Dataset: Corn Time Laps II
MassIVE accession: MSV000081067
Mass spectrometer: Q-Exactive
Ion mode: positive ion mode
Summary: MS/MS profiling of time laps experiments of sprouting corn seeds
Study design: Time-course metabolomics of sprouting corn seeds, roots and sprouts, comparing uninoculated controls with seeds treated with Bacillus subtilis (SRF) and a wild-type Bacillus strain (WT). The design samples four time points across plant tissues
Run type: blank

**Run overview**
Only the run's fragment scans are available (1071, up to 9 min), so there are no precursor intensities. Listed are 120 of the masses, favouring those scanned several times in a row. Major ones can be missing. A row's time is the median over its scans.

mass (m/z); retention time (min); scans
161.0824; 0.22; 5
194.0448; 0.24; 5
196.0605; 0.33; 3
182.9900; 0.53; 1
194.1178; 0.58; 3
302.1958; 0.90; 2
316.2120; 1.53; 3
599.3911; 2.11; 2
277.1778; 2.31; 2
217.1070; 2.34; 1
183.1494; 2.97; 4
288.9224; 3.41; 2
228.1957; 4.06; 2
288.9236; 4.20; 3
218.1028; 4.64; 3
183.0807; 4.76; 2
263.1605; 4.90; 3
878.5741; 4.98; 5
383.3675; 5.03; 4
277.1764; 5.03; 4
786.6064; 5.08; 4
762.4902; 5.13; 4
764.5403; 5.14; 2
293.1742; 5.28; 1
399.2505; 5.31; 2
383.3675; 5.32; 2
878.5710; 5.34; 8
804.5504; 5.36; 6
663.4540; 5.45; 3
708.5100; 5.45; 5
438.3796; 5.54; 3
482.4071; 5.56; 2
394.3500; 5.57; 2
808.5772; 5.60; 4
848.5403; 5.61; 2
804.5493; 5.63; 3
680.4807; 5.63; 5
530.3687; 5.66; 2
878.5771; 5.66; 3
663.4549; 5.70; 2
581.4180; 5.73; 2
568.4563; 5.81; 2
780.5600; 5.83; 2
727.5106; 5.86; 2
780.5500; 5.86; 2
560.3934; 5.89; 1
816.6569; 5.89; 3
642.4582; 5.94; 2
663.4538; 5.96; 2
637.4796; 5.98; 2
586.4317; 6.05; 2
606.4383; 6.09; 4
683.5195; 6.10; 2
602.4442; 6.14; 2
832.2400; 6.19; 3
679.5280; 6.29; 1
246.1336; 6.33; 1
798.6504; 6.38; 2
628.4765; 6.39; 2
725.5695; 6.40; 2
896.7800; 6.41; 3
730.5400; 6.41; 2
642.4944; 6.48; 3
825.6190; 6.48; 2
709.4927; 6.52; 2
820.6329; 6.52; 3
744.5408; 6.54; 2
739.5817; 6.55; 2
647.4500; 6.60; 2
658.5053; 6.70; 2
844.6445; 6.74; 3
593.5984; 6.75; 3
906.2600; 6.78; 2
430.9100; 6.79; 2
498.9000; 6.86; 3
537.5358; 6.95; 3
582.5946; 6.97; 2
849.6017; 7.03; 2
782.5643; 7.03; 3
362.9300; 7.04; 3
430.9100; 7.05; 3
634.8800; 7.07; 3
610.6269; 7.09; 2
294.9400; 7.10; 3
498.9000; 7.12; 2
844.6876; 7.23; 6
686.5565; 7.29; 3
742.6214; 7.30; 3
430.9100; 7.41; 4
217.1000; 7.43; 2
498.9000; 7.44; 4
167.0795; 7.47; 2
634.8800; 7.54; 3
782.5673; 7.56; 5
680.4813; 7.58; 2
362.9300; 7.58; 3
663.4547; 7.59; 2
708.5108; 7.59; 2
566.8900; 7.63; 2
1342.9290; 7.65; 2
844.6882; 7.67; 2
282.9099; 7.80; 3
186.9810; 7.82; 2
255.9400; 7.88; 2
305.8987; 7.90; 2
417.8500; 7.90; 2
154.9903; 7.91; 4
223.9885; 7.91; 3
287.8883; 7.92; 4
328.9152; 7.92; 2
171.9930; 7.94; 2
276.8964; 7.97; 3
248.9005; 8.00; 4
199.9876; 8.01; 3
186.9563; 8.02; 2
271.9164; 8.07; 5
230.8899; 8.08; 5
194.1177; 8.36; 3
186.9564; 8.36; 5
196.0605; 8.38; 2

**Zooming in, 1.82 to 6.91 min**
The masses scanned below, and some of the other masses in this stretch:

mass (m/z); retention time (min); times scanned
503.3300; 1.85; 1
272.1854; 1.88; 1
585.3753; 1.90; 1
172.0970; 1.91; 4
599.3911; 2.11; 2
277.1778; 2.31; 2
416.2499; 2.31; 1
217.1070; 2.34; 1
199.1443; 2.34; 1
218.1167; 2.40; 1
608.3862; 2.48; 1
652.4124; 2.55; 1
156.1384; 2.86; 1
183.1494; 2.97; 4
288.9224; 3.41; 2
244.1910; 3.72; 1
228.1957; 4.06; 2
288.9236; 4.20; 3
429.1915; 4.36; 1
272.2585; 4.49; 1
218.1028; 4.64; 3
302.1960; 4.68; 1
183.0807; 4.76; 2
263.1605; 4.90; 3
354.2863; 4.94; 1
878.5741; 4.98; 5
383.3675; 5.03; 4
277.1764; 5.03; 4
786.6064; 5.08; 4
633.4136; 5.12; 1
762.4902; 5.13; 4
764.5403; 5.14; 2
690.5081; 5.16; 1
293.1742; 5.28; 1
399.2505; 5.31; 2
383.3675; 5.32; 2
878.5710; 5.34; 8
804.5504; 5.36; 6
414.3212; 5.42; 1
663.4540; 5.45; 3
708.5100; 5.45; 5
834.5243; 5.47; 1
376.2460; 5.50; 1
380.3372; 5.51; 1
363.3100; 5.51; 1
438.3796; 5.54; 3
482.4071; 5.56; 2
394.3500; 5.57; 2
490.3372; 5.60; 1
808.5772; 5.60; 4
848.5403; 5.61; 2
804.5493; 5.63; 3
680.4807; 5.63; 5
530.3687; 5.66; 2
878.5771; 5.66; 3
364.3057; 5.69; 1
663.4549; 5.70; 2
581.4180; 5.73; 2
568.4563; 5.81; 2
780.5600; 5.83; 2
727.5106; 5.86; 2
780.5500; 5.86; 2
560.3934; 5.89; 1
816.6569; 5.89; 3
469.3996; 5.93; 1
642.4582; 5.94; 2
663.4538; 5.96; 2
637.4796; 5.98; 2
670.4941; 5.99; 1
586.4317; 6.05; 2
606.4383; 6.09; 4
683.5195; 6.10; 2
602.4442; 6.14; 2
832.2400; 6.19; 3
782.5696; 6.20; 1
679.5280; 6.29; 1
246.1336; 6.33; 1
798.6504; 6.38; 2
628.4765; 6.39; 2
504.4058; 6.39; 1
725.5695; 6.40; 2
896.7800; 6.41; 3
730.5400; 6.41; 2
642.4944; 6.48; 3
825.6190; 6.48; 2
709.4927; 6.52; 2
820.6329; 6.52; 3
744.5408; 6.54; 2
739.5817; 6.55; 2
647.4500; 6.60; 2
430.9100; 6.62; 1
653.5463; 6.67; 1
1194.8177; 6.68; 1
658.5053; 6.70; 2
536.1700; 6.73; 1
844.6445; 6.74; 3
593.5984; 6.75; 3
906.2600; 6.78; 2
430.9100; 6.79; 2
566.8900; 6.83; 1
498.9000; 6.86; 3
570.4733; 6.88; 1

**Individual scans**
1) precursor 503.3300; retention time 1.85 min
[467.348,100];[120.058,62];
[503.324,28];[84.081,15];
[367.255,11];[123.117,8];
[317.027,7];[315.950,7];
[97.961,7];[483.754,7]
Fragments with one fitting formula: 123.117 C9H15+, 84.081 C5H10N+.

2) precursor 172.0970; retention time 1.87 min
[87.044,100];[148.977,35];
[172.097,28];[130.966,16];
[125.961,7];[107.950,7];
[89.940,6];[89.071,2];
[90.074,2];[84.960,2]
Ion formula C8H14NO3+; adduct and structure open. This scan alone may not settle the call.

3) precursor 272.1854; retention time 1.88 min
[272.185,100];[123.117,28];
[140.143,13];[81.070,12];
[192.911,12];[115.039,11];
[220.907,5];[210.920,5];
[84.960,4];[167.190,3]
C14H26NO4+; most likely C14H25NO4 as [M+H]+. No structure assigned.
Chance of each structure for C14H25NO4 [M+H]+:
  COC(=O)CCC(=O)OC1CC(C)(C)NC(C)(C)C1, p=0.38
  CC1(C)CC(OC(=O)CCCC(=O)O)CC(C)(C)N1, p=0.37
  other, p=0.25

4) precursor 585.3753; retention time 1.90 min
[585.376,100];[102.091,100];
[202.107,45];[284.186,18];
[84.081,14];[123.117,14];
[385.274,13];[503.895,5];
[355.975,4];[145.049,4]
Best ion formula, uncertain: C30H53N2O9+.
Chance of each structure for C30H52N2O9 [M+H]+:
  CC1(C)CC(OC(=O)CCC(=O)OC2CC(C)(C)N(CCOC(=O)CCC(=O)O)C(C)(C)C2)CC(C)(C)N1CCO (in silico), p=0.10
  other, p=0.90

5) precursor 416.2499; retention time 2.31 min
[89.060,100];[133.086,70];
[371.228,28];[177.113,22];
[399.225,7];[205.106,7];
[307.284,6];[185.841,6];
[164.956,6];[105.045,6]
C17H38NO10+; most likely C17H34O10 as [M+NH4]+. No structure assigned.
Chance of each structure for C17H34O10 [M+NH4]+:
  O=COCCOCCOCCOCCOCCOCCOCCOCCO (in silico), p=0.20
  other, p=0.80

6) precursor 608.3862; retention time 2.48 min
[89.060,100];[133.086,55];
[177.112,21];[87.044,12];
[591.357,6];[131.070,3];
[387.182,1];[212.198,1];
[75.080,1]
[M+NH4]+ of C26H54O14. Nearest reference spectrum HO-PEG13-OH, OCCOCCOCCOCCOCCOCCOCCOCCOCCOCCOCCOCCOCCO; the fit is partial, so an isomer is as likely.

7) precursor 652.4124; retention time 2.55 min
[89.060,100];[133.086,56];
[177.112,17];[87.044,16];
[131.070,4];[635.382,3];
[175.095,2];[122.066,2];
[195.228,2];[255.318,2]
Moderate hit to HO-PEG14-OH, OCCOCCOCCOCCOCCOCCOCCOCCOCCOCCOCCOCCOCCOCCO; C28H58O15 as [M+NH4]+. The formula is firmer than the structure.

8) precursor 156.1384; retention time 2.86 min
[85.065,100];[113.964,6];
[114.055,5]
Ion formula C9H18NO+; adduct and structure open.

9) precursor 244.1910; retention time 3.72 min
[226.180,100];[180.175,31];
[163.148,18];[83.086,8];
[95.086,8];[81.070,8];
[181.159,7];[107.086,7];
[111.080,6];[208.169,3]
C13H26NO3+; most likely C13H25NO3 as [M+H]+. No structure assigned.
Chance of each structure for C13H25NO3 [M+H]+:
  13-amino-13-oxotridecanoic acid, NC(=O)CCCCCCCCCCCC(=O)O (in silico), p=0.21
  other, p=0.79

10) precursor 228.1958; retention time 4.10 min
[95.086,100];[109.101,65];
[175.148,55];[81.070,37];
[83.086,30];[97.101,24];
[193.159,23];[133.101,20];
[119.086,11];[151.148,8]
Ion formula C13H26NO2+; adduct and structure open.

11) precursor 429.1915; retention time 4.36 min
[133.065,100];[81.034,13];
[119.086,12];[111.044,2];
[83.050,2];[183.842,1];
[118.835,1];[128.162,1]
Best ion formula, uncertain: C24H29O7+.

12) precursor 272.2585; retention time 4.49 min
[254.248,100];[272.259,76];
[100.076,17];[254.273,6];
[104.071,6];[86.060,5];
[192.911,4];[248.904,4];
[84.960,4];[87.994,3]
C16H34NO2+; most likely C16H33NO2 as [M+H]+. No structure assigned.
Chance of each structure for C16H33NO2 [M+H]+:
  CCCCCCCCCCCCN1CCOC(O)C1 (in silico), p=0.11
  other, p=0.89

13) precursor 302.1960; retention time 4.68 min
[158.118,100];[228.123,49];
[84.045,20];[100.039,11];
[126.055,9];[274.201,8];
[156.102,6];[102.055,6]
C15H28NO5+; most likely C15H27NO5 as [M+H]+. No structure assigned.

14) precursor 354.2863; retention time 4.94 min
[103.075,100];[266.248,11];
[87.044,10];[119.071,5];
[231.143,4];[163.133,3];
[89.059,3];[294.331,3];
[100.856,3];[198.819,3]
Best ion formula, uncertain: C17H40NO6+. Likely class: Organooxygen compounds.
Chance of each structure for C17H36O6 [M+NH4]+:
  CCCCOCCOCCOCOCCOCCOCCCC, p=0.50
  other, p=0.50

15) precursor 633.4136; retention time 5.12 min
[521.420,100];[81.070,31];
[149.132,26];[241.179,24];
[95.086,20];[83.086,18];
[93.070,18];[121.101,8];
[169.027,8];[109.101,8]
A weak lead: PA 30:2;O, C33H61O9P, [M+H]+.

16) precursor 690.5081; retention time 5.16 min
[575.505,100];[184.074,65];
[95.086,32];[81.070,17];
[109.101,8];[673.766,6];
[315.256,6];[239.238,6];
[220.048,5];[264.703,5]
phosphatidylcholine; PC 29:1; C37H72NO8P; [M+H]+.

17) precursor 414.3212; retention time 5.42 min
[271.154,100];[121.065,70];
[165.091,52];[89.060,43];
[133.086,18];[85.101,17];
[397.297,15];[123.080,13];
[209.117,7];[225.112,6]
Ion formula C23H44NO5+; adduct and structure open.

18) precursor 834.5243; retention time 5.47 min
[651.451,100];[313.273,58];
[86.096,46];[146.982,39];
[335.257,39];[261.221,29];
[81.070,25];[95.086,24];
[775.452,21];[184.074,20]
Mass differences fit C3H9N to 775.452. Fragments with one fitting formula: 95.086 C7H11+, 86.096 C5H12N+, 81.070 C6H9+.

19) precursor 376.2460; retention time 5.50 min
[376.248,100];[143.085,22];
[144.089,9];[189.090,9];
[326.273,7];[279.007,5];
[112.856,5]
C20H35NNaO4+; most likely C20H35NO4 as [M+Na]+. No structure assigned. This ion alone may not settle the call.

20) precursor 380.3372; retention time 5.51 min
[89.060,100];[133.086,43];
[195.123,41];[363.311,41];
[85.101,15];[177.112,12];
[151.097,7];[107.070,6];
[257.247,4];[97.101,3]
Mass differences fit NH3 to 363.311. Likely 3,6,9,12-Tetraoxatetracosan-1-ol, CCCCCCCCCCCCOCCOCCOCCOCCO or a close isomer (C20H42O5, [M+NH4]+).

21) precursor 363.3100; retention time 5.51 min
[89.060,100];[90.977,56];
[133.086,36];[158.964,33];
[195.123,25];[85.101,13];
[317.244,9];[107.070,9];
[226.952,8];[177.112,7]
Appears at about the same time as scan 20, and the two masses fit one molecule, C20H42O5, as [M+NH4]+ there and [M+H]+ here. The ion is then C20H43O5+.

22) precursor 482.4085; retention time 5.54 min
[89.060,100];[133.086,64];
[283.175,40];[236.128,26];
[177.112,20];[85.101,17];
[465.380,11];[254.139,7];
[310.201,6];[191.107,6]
C25H56NO7+; most likely C25H52O7 as [M+NH4]+. No structure assigned.

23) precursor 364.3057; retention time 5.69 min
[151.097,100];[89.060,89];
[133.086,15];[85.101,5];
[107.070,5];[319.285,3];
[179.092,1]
Ion formula C19H42NO5+; adduct and structure open.

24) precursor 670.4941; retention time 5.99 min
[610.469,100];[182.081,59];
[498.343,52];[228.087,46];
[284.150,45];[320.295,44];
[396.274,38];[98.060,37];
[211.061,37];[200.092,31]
Fragments with one fitting formula: 98.060 C5H8NO+.

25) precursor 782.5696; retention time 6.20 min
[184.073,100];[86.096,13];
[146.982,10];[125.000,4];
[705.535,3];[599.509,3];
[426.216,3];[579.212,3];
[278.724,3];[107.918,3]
Ion formula C42H82NNaO8P+; adduct and structure open.

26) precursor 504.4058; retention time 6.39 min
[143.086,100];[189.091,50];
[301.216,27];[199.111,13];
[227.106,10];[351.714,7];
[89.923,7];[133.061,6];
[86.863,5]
Best ion formula, uncertain: C31H54NO4+.

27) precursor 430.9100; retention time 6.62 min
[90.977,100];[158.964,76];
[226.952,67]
Likely salt cluster ion.

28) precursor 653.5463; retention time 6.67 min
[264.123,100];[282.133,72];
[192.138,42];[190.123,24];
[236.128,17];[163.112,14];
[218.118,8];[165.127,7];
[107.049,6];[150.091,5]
Fragments with one fitting formula: 165.127 C11H17O+, 163.112 C11H15O+, 107.049 C7H7O+. Tentative formulas, best first: C38H73N2O6+, score 0.52.

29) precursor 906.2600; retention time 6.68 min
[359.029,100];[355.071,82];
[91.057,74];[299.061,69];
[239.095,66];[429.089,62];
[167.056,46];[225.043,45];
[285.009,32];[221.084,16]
Likely siloxane background ion.

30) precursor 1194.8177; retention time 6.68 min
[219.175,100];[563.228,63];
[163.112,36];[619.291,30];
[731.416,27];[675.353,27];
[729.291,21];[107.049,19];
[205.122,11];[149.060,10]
[M+NH4]+ of C73H108O12, probably Antioxidant 1010, CC(C)(C)c1cc(CCC(=O)OCC(COC(=O)CCc2cc(C(C)(C)C)c(O)c(C(C)(C)C)c2)(COC(=O)CCc2cc(C(C)(C)C)c(O)c(C(C)(C)C)c2)COC(=O)CCc2cc(C(C)(C)C)c(O)c(C(C)(C)C)c2)cc(C(C)(C)C)c1O.
Chance of each structure for C73H108O12 [M+NH4]+:
  Antioxidant 1010, CC(C)(C)c1cc(CCC(=O)OCC(COC(=O)CCc2cc(C(C)(C)C)c(O)c(C(C)(C)C)c2)(COC(=O)CCc2cc(C(C)(C)C)c(O)c(C(C)(C)C)c2)COC(=O)CCc2cc(C(C)(C)C)c(O)c(C(C)(C)C)c2)cc(C(C)(C)C)c1O, p=0.85
  other, p=0.15

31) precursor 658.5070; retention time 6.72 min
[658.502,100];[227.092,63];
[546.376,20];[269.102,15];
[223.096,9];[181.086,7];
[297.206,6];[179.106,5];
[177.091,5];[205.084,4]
Tentative formulas, best first: C40H68NO6+, score 0.14.

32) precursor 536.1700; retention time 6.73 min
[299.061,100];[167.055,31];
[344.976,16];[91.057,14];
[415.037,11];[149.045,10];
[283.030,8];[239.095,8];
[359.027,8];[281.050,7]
Likely siloxane background ion.

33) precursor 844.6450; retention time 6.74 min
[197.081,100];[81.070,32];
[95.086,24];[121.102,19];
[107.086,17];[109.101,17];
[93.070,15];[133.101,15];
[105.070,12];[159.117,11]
Fragments with one fitting formula: 121.102 C9H13+, 109.101 C8H13+, 107.086 C8H11+, 95.086 C7H11+, 81.070 C6H9+.

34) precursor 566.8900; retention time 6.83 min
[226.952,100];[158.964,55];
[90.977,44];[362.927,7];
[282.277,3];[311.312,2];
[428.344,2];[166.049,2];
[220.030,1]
Likely salt cluster ion.

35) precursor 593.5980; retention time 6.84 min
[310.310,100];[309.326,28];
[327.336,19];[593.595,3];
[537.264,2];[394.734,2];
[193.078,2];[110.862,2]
Likely CCCCCCCCCCCCCCCCCC(=O)NCCNC(=O)CCCCCCCCCCCCCCCCC or a close isomer (C38H76N2O2, [M+H]+). Likely class: Fatty Acyls.

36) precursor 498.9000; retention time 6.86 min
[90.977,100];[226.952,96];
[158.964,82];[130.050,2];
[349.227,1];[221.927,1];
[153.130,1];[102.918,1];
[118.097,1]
Likely salt cluster ion.

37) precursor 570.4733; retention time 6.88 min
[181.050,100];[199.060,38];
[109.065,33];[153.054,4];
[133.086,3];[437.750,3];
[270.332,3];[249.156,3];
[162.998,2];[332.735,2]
C33H64NO6+; most likely C33H60O6 as [M+NH4]+. No structure assigned.
Chance of each structure for C33H60O6 [M+NH4]+:
  tris(2-ethylhexyl) cyclohexane-1,2,4-tricarboxylate, CCCCC(CC)COC(=O)C1CCC(C(=O)OCC(CC)CCCC)C(C(=O)OCC(CC)CCCC)C1, p=0.19
  tris(2-ethylhexyl) cyclohexane-1,2,3-tricarboxylate, CCCCC(CC)COC(=O)C1CCCC(C(=O)OCC(CC)CCCC)C1C(=O)OCC(CC)CCCC, p=0.05
  tris(2-ethylhexyl) cyclohexane-1,3,5-tricarboxylate, CCCCC(CC)COC(=O)C1CC(C(=O)OCC(CC)CCCC)CC(C(=O)OCC(CC)CCCC)C1, p=0.05
  tris(6-methylheptyl) cyclohexane-1,2,4-tricarboxylate, CC(C)CCCCCOC(=O)C1CCC(C(=O)OCCCCCC(C)C)C(C(=O)OCCCCCC(C)C)C1, p=0.04
  trioctyl cyclohexane-1,2,4-tricarboxylate, CCCCCCCCOC(=O)C1CCC(C(=O)OCCCCCCCC)C(C(=O)OCCCCCCCC)C1, p=0.04
  other, p=0.63

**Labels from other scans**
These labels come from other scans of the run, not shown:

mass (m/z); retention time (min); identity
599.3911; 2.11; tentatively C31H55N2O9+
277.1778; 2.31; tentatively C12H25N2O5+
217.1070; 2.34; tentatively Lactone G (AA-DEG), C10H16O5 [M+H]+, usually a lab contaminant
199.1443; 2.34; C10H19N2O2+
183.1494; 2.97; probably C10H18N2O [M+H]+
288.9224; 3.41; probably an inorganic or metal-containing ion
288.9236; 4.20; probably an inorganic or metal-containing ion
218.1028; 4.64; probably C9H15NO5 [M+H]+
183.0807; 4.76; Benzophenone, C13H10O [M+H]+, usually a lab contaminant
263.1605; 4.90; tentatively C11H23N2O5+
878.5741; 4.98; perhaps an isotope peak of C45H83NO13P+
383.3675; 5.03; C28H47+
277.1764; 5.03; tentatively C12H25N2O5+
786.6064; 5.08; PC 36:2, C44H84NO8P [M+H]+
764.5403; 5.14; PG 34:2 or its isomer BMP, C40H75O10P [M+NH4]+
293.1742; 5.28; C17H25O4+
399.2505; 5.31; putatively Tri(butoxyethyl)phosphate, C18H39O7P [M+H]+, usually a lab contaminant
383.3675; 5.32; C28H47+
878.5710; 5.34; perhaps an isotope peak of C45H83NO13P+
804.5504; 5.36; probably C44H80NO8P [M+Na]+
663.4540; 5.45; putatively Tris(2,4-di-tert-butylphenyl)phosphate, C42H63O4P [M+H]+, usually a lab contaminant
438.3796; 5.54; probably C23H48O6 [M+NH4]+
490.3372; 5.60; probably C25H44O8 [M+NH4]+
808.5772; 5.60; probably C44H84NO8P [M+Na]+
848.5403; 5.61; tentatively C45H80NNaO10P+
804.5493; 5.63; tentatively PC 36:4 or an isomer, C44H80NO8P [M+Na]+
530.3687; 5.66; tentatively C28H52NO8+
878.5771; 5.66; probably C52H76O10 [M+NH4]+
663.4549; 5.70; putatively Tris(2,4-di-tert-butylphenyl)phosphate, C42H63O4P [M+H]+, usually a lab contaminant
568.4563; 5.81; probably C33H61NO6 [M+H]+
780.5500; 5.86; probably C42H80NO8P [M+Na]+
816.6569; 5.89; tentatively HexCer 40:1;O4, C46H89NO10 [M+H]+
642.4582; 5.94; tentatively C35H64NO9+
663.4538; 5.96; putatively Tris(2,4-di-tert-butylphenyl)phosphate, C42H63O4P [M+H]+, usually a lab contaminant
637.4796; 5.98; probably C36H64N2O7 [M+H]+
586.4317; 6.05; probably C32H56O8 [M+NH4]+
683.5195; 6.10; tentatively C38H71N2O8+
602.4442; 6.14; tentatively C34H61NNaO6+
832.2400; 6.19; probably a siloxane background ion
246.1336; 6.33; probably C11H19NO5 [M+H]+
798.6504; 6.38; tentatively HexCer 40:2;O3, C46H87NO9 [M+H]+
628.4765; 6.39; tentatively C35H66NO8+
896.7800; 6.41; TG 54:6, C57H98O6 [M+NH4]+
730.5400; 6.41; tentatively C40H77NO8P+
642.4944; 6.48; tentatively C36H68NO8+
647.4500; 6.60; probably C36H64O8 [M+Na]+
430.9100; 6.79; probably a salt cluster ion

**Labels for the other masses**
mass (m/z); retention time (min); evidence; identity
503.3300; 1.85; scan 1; not assigned
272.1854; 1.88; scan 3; probably C14H25NO4 [M+H]+
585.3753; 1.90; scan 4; tentatively C30H53N2O9+
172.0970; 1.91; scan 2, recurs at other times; probably C8H14NO3+ (perhaps background, or a peak's tail)
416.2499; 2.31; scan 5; probably C17H34O10 [M+NH4]+
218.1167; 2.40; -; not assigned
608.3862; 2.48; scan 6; tentatively HO-PEG13-OH or an isomer, C26H54O14 [M+NH4]+, usually a lab contaminant
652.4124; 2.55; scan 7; tentatively HO-PEG14-OH or an isomer, C28H58O15 [M+NH4]+, usually a lab contaminant
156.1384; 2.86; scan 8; C9H18NO+
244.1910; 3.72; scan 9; probably C13H25NO3 [M+H]+
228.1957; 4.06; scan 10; C13H26NO2+
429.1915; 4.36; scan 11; tentatively C24H29O7+
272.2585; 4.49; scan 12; probably C16H33NO2 [M+H]+
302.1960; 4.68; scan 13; probably C15H27NO5 [M+H]+
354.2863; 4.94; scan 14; tentatively C17H40NO6+
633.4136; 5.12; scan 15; tentatively PA 30:2;O, C33H61O9P [M+H]+
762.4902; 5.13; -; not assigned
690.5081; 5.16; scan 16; PC 29:1, C37H72NO8P [M+H]+
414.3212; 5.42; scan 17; C23H44NO5+
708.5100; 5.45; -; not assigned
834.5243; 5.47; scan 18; not assigned
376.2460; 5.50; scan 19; probably C20H35NO4 [M+Na]+
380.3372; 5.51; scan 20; likely 3,6,9,12-Tetraoxatetracosan-1-ol or an isomer, C20H42O5 [M+NH4]+, usually a lab contaminant
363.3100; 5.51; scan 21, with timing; probably [M+H]+ of the molecule that gives 380.3372 (likely 3,6,9,12-Tetraoxatetracosan-1-ol or an isomer), usually a lab contaminant
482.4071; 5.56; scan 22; probably C25H52O7 [M+NH4]+
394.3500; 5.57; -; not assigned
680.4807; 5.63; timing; probably [M+NH4]+ of the molecule that gives 663.4549 (putatively Tris(2,4-di-tert-butylphenyl)phosphate), usually a lab contaminant
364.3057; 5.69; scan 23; C19H42NO5+
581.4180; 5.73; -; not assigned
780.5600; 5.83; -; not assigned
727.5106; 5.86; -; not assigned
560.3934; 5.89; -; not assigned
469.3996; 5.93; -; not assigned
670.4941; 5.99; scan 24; not assigned
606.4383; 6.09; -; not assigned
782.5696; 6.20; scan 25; C42H82NNaO8P+
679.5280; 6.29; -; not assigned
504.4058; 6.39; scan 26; tentatively C31H54NO4+
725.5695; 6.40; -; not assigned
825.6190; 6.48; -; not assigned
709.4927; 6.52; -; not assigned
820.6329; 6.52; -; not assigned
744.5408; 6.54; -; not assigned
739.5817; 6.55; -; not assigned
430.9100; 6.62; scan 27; probably a salt cluster ion
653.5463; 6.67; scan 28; not assigned
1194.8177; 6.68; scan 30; likely Antioxidant 1010, C73H108O12 [M+NH4]+, usually a lab contaminant
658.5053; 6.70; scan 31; not assigned
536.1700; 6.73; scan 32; probably a siloxane background ion
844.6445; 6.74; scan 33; not assigned
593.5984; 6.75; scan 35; likely CCCCCCCCCCCCCCCCCC(=O)NCCNC(=O)CCCCCCCCCCCCCCCCC or an isomer, C38H76N2O2 [M+H]+, usually a lab contaminant
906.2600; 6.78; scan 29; probably a siloxane background ion
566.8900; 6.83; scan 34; probably a salt cluster ion
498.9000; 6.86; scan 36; probably a salt cluster ion
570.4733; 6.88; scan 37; probably C33H60O6 [M+NH4]+

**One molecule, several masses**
- At 5.51 min, 2 masses probably come from one molecule, likely 3,6,9,12-Tetraoxatetracosan-1-ol or an isomer (C20H42O5), usually a lab contaminant: 380.3372 [M+NH4]+ and 363.3100 [M+H]+.
- At 5.70 min, 2 masses probably come from one molecule, putatively Tris(2,4-di-tert-butylphenyl)phosphate (C42H63O4P), usually a lab contaminant: 663.4549 [M+H]+ and 680.4807 [M+NH4]+.